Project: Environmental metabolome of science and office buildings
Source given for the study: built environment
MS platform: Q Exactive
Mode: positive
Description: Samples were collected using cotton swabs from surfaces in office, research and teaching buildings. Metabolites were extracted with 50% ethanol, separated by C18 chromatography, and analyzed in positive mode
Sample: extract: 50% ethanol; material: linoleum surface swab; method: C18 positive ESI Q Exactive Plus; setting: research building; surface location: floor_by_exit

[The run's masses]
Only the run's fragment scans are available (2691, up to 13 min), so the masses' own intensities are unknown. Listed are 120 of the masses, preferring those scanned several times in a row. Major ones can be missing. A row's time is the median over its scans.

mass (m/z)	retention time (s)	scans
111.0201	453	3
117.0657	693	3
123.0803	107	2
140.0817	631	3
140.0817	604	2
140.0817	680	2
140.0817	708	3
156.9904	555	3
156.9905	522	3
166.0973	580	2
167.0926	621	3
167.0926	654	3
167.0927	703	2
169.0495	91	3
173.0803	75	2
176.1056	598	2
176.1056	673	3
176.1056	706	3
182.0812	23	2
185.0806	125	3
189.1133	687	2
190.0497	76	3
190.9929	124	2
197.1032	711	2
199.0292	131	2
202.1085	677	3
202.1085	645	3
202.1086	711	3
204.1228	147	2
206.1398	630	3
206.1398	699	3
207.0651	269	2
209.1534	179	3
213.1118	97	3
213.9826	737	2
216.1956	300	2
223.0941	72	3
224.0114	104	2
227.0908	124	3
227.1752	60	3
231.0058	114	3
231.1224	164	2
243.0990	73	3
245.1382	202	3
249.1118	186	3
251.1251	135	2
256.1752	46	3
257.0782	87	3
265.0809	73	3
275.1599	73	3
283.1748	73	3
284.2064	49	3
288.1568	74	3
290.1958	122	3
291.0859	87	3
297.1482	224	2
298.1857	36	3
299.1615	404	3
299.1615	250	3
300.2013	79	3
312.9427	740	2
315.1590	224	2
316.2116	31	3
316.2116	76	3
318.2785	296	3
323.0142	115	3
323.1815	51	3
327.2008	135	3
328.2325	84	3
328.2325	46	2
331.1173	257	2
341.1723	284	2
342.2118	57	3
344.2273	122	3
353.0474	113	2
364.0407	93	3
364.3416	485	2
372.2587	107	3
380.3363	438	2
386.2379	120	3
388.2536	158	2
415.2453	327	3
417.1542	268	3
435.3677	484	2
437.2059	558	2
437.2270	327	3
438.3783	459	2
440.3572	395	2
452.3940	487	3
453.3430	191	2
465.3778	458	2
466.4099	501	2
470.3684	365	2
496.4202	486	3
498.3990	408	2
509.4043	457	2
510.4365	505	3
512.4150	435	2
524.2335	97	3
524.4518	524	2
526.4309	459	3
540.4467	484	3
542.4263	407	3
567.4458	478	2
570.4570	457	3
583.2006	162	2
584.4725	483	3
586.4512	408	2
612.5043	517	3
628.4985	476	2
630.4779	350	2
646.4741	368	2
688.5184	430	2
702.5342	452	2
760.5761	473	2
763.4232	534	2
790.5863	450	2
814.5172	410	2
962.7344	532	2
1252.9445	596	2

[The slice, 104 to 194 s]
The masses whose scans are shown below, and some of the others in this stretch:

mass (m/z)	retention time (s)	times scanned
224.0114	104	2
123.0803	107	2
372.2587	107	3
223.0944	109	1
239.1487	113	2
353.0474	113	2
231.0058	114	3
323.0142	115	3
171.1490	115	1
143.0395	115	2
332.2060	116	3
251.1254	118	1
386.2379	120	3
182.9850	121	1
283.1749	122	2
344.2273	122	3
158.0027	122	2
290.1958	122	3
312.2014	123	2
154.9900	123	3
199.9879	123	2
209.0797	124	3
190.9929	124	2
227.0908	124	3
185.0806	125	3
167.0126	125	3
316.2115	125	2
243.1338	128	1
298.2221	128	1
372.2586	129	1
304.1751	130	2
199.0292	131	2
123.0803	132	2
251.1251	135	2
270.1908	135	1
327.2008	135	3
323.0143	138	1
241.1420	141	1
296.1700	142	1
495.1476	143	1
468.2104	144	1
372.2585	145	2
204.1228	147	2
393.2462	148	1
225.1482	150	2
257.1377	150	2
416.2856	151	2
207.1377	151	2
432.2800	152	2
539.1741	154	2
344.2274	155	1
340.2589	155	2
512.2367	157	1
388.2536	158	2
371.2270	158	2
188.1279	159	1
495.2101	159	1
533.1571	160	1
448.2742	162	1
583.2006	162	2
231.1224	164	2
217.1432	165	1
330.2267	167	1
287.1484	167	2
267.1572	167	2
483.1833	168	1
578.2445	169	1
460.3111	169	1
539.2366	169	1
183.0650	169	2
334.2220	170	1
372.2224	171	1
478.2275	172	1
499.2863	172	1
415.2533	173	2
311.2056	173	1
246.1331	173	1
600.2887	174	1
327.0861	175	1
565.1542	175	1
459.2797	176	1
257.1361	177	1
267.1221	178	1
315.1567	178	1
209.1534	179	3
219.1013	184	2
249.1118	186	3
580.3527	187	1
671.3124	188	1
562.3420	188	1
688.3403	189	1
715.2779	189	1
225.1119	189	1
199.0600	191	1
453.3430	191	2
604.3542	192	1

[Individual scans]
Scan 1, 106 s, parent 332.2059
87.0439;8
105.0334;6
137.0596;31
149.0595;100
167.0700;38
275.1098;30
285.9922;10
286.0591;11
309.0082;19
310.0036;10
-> Likely formula C16H26O6 ([M+NH4]+, ion C16H30NO6+). A better scan would help confirm this. Confidence 0.72.
Assigned peaks:
  87.0439 C4H7O2+
  105.0334 C7H5O+
  137.0596 C8H9O2+
  149.0595 C9H9O2+
  167.0700 C9H11O3+

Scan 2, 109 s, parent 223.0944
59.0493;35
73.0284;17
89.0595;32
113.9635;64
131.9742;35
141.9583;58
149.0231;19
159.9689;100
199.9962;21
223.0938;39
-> Best ion formula, uncertain: C10H16NaO4+. This ion alone may not settle the call. Much of the strong signal is not assigned to this ion.

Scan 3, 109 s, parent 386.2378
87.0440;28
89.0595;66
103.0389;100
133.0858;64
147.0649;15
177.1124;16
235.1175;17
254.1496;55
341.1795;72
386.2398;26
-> Likely formula C16H32O9 ([M+NH4]+, ion C16H36NO9+). Confidence 0.87.
Chance of each structure for C16H32O9 [M+NH4]+:
  CCOC(=O)COCCOCCOCCOCCOCCOCCO 15%
  other 85%
Assigned peaks:
  87.0440 C4H7O2+
  89.0595 C4H9O2+
  103.0389 C4H7O3+
  147.0649 C6H11O4+
  177.1124 C8H17O4+
  341.1795 C14H29O9+ loss of C2H7N
  386.2398 precursor

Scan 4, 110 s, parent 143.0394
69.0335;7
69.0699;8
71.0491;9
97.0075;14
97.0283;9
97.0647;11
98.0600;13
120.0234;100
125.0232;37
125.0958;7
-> Small ions: 98.0600 C5H8NO+, 97.0647 C6H9O+, 71.0491 C4H7O+, 69.0699 C5H9+, 69.0335 C4H5O+.

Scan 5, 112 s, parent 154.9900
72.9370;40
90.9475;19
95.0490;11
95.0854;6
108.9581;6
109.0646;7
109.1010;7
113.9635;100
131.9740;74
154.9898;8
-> Reads as inorganic or metal-containing ion. Confidence 0.80.

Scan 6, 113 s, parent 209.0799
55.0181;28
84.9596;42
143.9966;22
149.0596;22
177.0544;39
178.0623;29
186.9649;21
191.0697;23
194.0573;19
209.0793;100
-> Best ion formula, uncertain: C11H13O4+. A better scan would help confirm this. Confidence 0.86.
Chance of each structure for C11H12O4 [M+H]+:
  Sinapaldehyde, COc1cc(C=CC=O)cc(OC)c1O 7%
  3-(3-hydroxy-4,5-dimethoxyphenyl)prop-2-enal, COc1cc(C=CC=O)cc(O)c1OC (in silico) 4%
  other 89%
Assigned peaks:
  55.0181 C3H3O+ loss of C8H10O3
  149.0596 C9H9O2+ loss of C2H4O2
  177.0544 C10H9O3+ loss of CH4O
  178.0623 C10H10O3+•
  191.0697 C11H11O3+ loss of H2O
  194.0573 C10H10O4+•
  209.0793 precursor

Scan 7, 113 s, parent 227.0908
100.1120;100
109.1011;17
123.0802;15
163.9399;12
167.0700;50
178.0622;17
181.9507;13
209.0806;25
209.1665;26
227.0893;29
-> Likely formula C11H14O5 ([M+H]+, ion C11H15O5+).

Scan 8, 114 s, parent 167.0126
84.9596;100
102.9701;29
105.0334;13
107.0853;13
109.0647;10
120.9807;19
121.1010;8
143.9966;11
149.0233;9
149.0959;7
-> Reads as inorganic or metal-containing ion. A better scan would help confirm this. Confidence 0.78.

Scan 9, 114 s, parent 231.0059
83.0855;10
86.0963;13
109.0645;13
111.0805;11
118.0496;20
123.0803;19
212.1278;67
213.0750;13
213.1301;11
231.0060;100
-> No confident match or formula.

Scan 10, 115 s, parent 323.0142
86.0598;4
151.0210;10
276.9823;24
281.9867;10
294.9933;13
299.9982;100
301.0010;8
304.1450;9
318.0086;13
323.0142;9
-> Reads as iron adduct ion (FeC12H15N2O3S+). Confidence 0.56.

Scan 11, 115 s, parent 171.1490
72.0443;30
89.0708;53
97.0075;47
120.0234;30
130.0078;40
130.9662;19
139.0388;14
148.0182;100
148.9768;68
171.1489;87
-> The ion is C9H19N2O+. A better scan would help confirm this. Much of the strong signal is not assigned to this ion.

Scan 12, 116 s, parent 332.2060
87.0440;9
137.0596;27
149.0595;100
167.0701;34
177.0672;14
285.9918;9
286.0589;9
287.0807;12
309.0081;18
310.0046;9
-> Likely formula C16H26O6 ([M+NH4]+, ion C16H30NO6+). A better scan would help confirm this. Confidence 0.72.
Assigned peaks:
  87.0440 C4H7O2+
  137.0596 C8H9O2+
  149.0595 C9H9O2+
  167.0701 C9H11O3+

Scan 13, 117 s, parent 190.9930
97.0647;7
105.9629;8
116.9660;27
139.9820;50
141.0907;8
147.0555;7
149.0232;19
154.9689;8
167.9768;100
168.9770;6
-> Reads as inorganic or metal-containing ion. Confidence 0.80.

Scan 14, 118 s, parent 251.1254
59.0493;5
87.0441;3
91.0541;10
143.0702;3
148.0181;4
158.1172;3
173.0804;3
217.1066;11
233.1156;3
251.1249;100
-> Likely formula C12H20O4 ([M+Na]+, ion C12H20NaO4+). A better scan would help confirm this. Confidence 0.76.
Assigned peaks:
  59.0493 C3H7O+ loss of C9H13NaO3
  87.0441 C4H7O2+ loss of C8H13NaO2
  91.0541 C7H7+
  143.0702 C7H11O3+ loss of C5H9NaO
  173.0804 C8H13O4+ loss of C4H7Na
  251.1249 precursor

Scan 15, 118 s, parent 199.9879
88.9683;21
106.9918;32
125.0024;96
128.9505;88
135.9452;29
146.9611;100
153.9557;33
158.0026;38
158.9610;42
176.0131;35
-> Reads as iron adduct ion (FeC5H8N2O3+). Confidence 0.95.

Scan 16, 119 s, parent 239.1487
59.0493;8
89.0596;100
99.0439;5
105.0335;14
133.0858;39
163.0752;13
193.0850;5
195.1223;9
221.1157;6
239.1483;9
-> Likely pentaethylene glycol, OCCOCCOCCOCCOCCO or a close isomer (C10H22O6, [M+H]+). Confidence 0.70. Likely class: Organooxygen compounds.
Chance of each structure for C10H22O6 [M+H]+:
  pentaethylene glycol, OCCOCCOCCOCCOCCO 38%
  other 62%
Assigned peaks:
  59.0493 C3H7O+ loss of C7H16O5
  89.0596 C4H9O2+ loss of C6H14O4
  99.0439 C5H7O2+
  105.0335 C7H5O+
  195.1223 C8H19O5+ loss of C2H4O
  239.1483 precursor

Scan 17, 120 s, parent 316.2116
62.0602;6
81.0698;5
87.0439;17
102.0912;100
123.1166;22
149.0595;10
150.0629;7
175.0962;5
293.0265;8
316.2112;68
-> Likely formula C16H29NO5 ([M+H]+, ion C16H30NO5+). Confidence 0.72.
Chance of each structure for C16H29NO5 [M+H]+:
  COC(=O)CCC(=O)OCCN1C(C)(C)CC(O)CC1(C)C 22%
  CC1(C)CC(OC(=O)CCCC(=O)O)CC(C)(C)N1CCO (in silico) 9%
  C=C(CC(=O)OC)OOCCN1C(C)(C)CC(O)CC1(C)C 6%
  other 63%
Assigned peaks:
  62.0602 C2H8NO+
  81.0698 C6H9+
  87.0439 C4H7O2+
  102.0912 C5H12NO+
  123.1166 C9H15+ loss of C7H15NO5
  149.0595 C9H9O2+
  175.0962 C8H15O4+ loss of C8H15NO
  316.2112 precursor

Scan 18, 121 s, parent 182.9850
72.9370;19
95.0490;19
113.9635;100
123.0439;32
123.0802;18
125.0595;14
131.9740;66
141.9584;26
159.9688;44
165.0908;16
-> Reads as iron adduct ion (FeC5H7N2O2+). Confidence 0.88.

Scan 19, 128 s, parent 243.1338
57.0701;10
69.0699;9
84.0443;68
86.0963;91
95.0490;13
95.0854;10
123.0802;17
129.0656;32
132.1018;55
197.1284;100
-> Likely formula C11H18N2O4 ([M+H]+, ion C11H19N2O4+). Confidence 0.89. Likely class: Carboxylic acids and derivatives.
Chance of each structure for C11H18N2O4 [M+H]+:
  Pyroglutamylleucine, CC(C)CC(NC(=O)C1CCC(=O)N1)C(=O)O 13%
  CC(C)CC1NC(=O)C(CCC(=O)O)NC1=O 3%
  other 84%
Assigned peaks:
  57.0701 C4H9+ loss of C7H10N2O4
  69.0699 C5H9+ loss of C6H10N2O4
  84.0443 C4H6NO+ loss of C7H13NO3
  86.0963 C5H12N+ loss of C6H7NO4
  95.0490 C6H7O+ loss of C5H12N2O3
  95.0854 C7H11+ loss of C4H8N2O4
  123.0802 C8H11O+ loss of C3H8N2O3
  129.0656 C5H9N2O2+ loss of C6H10O2
  132.1018 C6H14NO2+ loss of C5H5NO2
  197.1284 C10H17N2O2+ loss of CH2O2

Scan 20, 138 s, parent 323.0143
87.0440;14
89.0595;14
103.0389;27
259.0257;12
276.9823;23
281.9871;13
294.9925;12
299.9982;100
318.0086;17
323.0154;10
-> Reads as iron adduct ion (FeC12H15N2O3S+). Confidence 0.56.

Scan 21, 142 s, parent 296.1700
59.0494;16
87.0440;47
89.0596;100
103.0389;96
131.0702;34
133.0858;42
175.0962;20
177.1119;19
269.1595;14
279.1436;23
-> Likely formula C12H22O7 ([M+NH4]+, ion C12H26NO7+). Confidence 0.95.
Chance of each structure for C12H22O7 [M+NH4]+:
  1,4,7,10,13,16-hexaoxacyclooctadecan-2-one, O=C1COCCOCCOCCOCCOCCO1 49%
  other 51%
Assigned peaks:
  59.0494 C3H7O+
  87.0440 C4H7O2+
  89.0596 C4H9O2+
  103.0389 C4H7O3+ loss of C8H19NO4
  131.0702 C6H11O3+ loss of C6H15NO4
  175.0962 C8H15O4+ loss of C4H11NO3
  177.1119 C8H17O4+ loss of C4H9NO3
  269.1595 C11H25O7+ loss of HCN
  279.1436 C12H23O7+ loss of NH3

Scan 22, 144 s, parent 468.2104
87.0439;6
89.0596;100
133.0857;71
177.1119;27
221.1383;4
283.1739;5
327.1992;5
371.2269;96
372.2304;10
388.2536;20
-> Tentatively O=S(=O)(O)OCCOCCOCCOCCOCCOCCOCCOCCO (C16H34O12S, [M+NH4]+). Confidence 0.66. Likely class: Organic sulfuric acids and derivatives.
Chance of each structure for C16H34O12S [M+NH4]+:
  O=S(=O)(O)OCCOCCOCCOCCOCCOCCOCCOCCO 66%
  other 34%
Assigned peaks:
  87.0439 C4H7O2+
  89.0596 C4H9O2+
  177.1119 C8H17O4+
  221.1383 C10H21O5+
  283.1739 C12H27O7+ loss of C4H11NO5S
  371.2269 C16H35O9+ loss of H3NO3S

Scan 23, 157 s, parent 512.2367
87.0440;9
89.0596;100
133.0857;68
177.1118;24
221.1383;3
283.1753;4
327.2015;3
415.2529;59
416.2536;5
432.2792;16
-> Likely O=S(=O)(O)OCCOCCOCCOCCOCCOCCOCCOCCOCCO (C18H38O13S, [M+NH4]+). Confidence 0.72. Likely class: Organic sulfuric acids and derivatives.
Chance of each structure for C18H38O13S [M+NH4]+:
  O=S(=O)(O)OCCOCCOCCOCCOCCOCCOCCOCCOCCO 72%
  other 28%
Assigned peaks:
  87.0440 C4H7O2+
  89.0596 C4H9O2+
  177.1118 C8H17O4+
  415.2529 C18H39O10+ loss of H3NO3S

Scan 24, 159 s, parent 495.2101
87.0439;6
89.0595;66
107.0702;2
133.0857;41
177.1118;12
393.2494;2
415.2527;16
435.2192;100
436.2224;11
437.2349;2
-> Elutes with scan 23, and the two masses fit one molecule, C18H38O13S, as [M+NH4]+ there and [M+H]+ here. The ion is then C18H39O13S+.
Chance of each structure for C18H38O13S [M+H]+:
  O=S(=O)(O)OCCOCCOCCOCCOCCOCCOCCOCCOCCO 52%
  other 48%
Assigned peaks:
  87.0439 C4H7O2+
  89.0595 C4H9O2+
  177.1118 C8H17O4+
  415.2527 C18H39O10+ loss of SO3

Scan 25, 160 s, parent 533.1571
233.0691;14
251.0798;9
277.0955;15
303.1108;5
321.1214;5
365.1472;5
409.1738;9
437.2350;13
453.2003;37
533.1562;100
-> Mass differences fit SO3 to 453.2003.

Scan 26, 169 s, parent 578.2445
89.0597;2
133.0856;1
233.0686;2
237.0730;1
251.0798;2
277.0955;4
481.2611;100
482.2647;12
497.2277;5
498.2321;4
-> Best ion formula, uncertain: C20H45NNaO14S+. This ion alone may not settle the call. Confidence 0.87.
Assigned peaks:
  481.2611 C20H42NaO11+ loss of H3NO3S

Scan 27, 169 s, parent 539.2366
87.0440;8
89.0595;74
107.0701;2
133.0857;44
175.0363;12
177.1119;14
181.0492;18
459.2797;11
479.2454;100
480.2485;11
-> Best ion formula, uncertain: C20H43O14S+. This ion alone may not settle the call. Confidence 0.85.
Assigned peaks:
  87.0440 C4H7O2+
  89.0595 C4H9O2+
  177.1119 C8H17O4+
  181.0492 C9H9O4+
  459.2797 C20H43O11+ loss of SO3

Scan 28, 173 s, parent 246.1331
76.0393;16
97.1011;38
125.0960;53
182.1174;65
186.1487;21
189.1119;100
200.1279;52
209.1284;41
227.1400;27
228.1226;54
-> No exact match. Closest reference: Suberyl glycine, O=C(O)CCCCCCC(O)=NCC(=O)O ([M+H]+ 232.1179), shifted by +14.0157 (+CH2). So [M+H]+ of C11H19NO5. The scaffold is a hypothesis.
Assigned peaks:
  76.0393 C2H6NO2+ loss of C9H14O3
  97.1011 C7H13+ loss of C4H7NO5
  125.0960 C8H13O+ loss of C3H7NO4
  182.1174 C10H16NO2+ loss of CH2O2 + H2O
  189.1119 C9H17O4+ loss of C2H3NO
  200.1279 C10H18NO3+ loss of CH2O2
  228.1226 C11H18NO4+ loss of H2O

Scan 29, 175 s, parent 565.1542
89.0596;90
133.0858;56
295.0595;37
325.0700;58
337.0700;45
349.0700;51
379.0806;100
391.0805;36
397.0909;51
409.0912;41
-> The ion is C26H29O14+. Confidence 1.00. Likely class: Flavonoids.
Assigned peaks:
  89.0596 C4H9O2+
  295.0595 C17H11O5+
  325.0700 C18H13O6+
  337.0700 C19H13O6+
  397.0909 C21H17O8+ loss of C5H12O6

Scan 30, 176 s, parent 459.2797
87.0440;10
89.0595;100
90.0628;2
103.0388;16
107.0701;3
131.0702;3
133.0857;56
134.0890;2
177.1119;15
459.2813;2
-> Likely decaethylene glycol, OCCOCCOCCOCCOCCOCCOCCOCCOCCOCCO (C20H42O11, [M+H]+). Confidence 0.90. Likely class: Organooxygen compounds.
Chance of each structure for C20H42O11 [M+H]+:
  decaethylene glycol, OCCOCCOCCOCCOCCOCCOCCOCCOCCOCCO 90%
  other 10%
Assigned peaks:
  87.0440 C4H7O2+
  89.0595 C4H9O2+
  103.0388 C4H7O3+
  177.1119 C8H17O4+
  459.2813 precursor

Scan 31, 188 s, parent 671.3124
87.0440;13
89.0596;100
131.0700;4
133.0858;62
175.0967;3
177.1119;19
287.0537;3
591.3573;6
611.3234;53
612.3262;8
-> Likely formula C26H54O17S ([M+H]+, ion C26H55O17S+). Confidence 0.78. Likely class: Organic sulfuric acids and derivatives.
Chance of each structure for C26H54O17S [M+H]+:
  O=S(=O)(O)OCCOCCOCCOCCOCCOCCOCCOCCOCCOCCOCCOCCOCCO 49%
  other 51%
Assigned peaks:
  87.0440 C4H7O2+
  89.0596 C4H9O2+
  177.1119 C8H17O4+
  591.3573 C26H55O14+ loss of SO3

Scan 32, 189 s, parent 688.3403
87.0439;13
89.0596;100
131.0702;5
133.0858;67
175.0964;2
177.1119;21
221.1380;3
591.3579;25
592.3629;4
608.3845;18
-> Appears at about the same time as scan 31, and together they fit one molecule, C26H54O17S, as [M+H]+ there and [M+NH4]+ here. So this ion is probably C26H58NO17S+.
Chance of each structure for C26H54O17S [M+NH4]+:
  O=S(=O)(O)OCCOCCOCCOCCOCCOCCOCCOCCOCCOCCOCCOCCOCCO 49%
  other 51%
Assigned peaks:
  87.0439 C4H7O2+
  89.0596 C4H9O2+
  131.0702 C6H11O3+
  177.1119 C8H17O4+
  591.3579 C26H55O14+ loss of H3NO3S

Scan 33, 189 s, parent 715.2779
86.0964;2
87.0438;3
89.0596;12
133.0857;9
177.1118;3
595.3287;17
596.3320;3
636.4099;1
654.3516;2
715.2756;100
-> Comes out with scan 31, and the two masses fit one molecule, C26H54O17S, as [M+H]+ there and [M+2Na-H]+ here. Going by this scan only: Small ions: 89.0596 C4H9O2+, 87.0438 C4H7O2+, 86.0964 C5H12N+. Possible markers: 89.0596 (polyethylene glycol unit).

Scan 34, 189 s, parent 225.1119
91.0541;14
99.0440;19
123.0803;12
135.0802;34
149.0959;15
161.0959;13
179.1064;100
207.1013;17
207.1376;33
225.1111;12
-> The ion is C12H17O4+. Confidence 1.00.
Assigned peaks:
  91.0541 C7H7+ loss of C5H10O4
  99.0440 C5H7O2+ loss of C7H10O2
  123.0803 C8H11O+ loss of C4H6O3
  135.0802 C9H11O+ loss of C3H6O3
  149.0959 C10H13O+ loss of C2H4O3
  161.0959 C11H13O+ loss of CH2O2 + H2O
  179.1064 C11H15O2+ loss of CH2O2
  207.1013 C12H15O3+ loss of H2O
  225.1111 precursor

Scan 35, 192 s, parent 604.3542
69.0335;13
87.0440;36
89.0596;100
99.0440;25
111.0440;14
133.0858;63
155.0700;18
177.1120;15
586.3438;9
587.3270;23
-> Likely formula C26H50O14 ([M+NH4]+, ion C26H54NO14+). Confidence 0.95.
Assigned peaks:
  69.0335 C4H5O+
  87.0440 C4H7O2+
  89.0596 C4H9O2+
  99.0440 C5H7O2+
  111.0440 C6H7O2+
  155.0700 C8H11O3+
  177.1120 C8H17O4+
  586.3438 C26H52NO13+ loss of H2O
  587.3270 C26H51O14+ loss of NH3

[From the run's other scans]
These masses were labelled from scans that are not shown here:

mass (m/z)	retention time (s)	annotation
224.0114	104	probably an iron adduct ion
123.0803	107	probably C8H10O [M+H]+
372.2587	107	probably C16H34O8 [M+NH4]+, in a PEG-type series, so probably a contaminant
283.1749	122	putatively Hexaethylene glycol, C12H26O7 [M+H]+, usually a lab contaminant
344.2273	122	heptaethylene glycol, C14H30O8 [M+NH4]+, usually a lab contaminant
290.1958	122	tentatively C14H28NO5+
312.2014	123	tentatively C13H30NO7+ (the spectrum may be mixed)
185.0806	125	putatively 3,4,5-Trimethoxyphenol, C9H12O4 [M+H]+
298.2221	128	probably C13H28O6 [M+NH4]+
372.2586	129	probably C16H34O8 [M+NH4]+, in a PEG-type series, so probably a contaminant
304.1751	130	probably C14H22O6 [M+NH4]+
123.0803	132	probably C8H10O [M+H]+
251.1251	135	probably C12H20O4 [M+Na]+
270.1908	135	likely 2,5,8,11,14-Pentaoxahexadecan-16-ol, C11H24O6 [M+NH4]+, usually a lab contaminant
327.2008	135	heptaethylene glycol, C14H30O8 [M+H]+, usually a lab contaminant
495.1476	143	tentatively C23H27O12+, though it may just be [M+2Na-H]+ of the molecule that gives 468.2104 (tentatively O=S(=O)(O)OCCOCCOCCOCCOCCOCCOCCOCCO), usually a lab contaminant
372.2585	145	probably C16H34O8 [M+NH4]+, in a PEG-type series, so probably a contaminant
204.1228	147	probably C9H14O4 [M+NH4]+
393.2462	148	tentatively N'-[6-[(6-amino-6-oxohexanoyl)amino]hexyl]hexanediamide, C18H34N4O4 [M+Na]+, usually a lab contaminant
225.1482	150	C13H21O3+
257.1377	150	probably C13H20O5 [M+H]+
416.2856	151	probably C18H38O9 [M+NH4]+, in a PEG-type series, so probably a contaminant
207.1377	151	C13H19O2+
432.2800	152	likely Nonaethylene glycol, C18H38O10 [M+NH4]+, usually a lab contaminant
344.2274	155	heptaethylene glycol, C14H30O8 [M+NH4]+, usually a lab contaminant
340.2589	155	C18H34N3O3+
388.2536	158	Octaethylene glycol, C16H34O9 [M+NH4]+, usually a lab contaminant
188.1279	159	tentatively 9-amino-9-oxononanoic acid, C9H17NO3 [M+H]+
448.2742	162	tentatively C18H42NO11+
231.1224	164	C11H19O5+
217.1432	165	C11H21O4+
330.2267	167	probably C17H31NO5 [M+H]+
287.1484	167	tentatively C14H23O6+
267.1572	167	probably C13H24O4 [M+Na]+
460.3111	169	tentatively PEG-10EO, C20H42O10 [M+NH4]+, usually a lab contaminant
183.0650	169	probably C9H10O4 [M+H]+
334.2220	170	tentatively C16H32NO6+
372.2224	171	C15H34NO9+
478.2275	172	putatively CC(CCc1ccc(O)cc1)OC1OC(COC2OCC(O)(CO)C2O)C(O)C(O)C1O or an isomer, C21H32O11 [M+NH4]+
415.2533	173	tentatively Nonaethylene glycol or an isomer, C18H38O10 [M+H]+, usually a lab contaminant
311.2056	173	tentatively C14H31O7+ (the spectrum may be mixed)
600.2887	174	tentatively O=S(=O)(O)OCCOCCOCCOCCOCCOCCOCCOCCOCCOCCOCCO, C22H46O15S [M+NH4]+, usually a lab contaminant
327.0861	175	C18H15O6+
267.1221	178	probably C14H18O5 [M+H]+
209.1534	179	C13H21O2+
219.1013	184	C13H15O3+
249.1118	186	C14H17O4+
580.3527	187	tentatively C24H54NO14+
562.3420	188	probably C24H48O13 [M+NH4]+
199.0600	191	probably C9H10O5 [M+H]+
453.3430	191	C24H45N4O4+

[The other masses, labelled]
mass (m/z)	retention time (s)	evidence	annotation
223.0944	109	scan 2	tentatively C10H16NaO4+ (the spectrum may be mixed)
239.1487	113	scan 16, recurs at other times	likely pentaethylene glycol or an isomer, C10H22O6 [M+H]+, usually a lab contaminant (perhaps background, or a peak's tail)
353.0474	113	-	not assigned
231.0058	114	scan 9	not assigned
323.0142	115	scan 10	probably an iron adduct ion
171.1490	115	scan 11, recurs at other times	probably C9H19N2O+ (the spectrum may be mixed) (perhaps background, or a peak's tail)
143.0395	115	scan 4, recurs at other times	not assigned (perhaps background, or a peak's tail)
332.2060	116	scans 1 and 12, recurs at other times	probably C16H26O6 [M+NH4]+ (perhaps background, or a peak's tail)
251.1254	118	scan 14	probably C12H20O4 [M+Na]+
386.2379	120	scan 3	probably C16H32O9 [M+NH4]+
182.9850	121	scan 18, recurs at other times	probably an iron adduct ion (perhaps background, or a peak's tail)
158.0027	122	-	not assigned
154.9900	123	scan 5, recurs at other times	probably an inorganic or metal-containing ion (perhaps background, or a peak's tail)
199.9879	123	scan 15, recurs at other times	probably an iron adduct ion (perhaps background, or a peak's tail)
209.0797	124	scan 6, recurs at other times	tentatively C11H13O4+ (perhaps background, or a peak's tail)
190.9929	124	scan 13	probably an inorganic or metal-containing ion
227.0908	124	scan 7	probably C11H14O5 [M+H]+
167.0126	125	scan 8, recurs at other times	probably an inorganic or metal-containing ion (perhaps background, or a peak's tail)
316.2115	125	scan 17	probably C16H29NO5 [M+H]+
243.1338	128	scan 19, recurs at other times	probably C11H18N2O4 [M+H]+ (perhaps background, or a peak's tail)
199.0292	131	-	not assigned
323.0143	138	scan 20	probably an iron adduct ion
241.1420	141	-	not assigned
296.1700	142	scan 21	probably C12H22O7 [M+NH4]+
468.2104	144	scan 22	tentatively O=S(=O)(O)OCCOCCOCCOCCOCCOCCOCCOCCO, C16H34O12S [M+NH4]+, usually a lab contaminant
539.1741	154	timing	probably [M+2Na-H]+ of the molecule that gives 512.2367 (likely O=S(=O)(O)OCCOCCOCCOCCOCCOCCOCCOCCOCCO), usually a lab contaminant
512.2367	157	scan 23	likely O=S(=O)(O)OCCOCCOCCOCCOCCOCCOCCOCCOCCO, C18H38O13S [M+NH4]+, usually a lab contaminant
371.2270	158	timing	probably [M+H]+ of the molecule that gives 388.2536 (Octaethylene glycol), usually a lab contaminant
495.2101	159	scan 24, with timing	probably [M+H]+ of the molecule that gives 512.2367 (likely O=S(=O)(O)OCCOCCOCCOCCOCCOCCOCCOCCOCCO), usually a lab contaminant
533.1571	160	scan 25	not assigned
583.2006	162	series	probably an ethoxylated polymer, in a series 44.026 Da apart in neutral mass
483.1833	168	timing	probably [M+Na]+ of the molecule that gives 478.2275 (C21H32O11)
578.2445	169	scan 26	tentatively C20H45NNaO14S+
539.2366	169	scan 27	tentatively C20H43O14S+
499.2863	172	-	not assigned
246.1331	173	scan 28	probably C11H19NO5 [M+H]+
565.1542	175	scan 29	C26H29O14+
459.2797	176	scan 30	likely decaethylene glycol, C20H42O11 [M+H]+, usually a lab contaminant
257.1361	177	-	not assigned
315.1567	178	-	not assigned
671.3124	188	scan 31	probably C26H54O17S [M+H]+
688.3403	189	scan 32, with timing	probably [M+NH4]+ of the molecule that gives 671.3124 (C26H54O17S)
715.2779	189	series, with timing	probably [M+2Na-H]+ of the molecule that gives 671.3124 (C26H54O17S)
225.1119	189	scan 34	C12H17O4+
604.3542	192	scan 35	probably C26H50O14 [M+NH4]+

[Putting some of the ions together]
- At 157 s, 3 masses probably come from one molecule, likely O=S(=O)(O)OCCOCCOCCOCCOCCOCCOCCOCCOCCO (C18H38O13S), usually a lab contaminant: 512.2367 [M+NH4]+, 495.2101 [M+H]+ and 539.1741 [M+2Na-H]+.
- At 158 s, 2 masses probably come from one molecule, Octaethylene glycol (C16H34O9), usually a lab contaminant: 388.2536 [M+NH4]+ and 371.2270 [M+H]+.
- At 172 s, 2 masses probably come from one molecule, putatively CC(CCc1ccc(O)cc1)OC1OC(COC2OCC(O)(CO)C2O)C(O)C(O)C1O or an isomer (C21H32O11): 478.2275 [M+NH4]+ and 483.1833 [M+Na]+.
- At 188 s, 3 masses probably come from one molecule, C26H54O17S: 671.3124 [M+H]+, 688.3403 [M+NH4]+ and 715.2779 [M+2Na-H]+.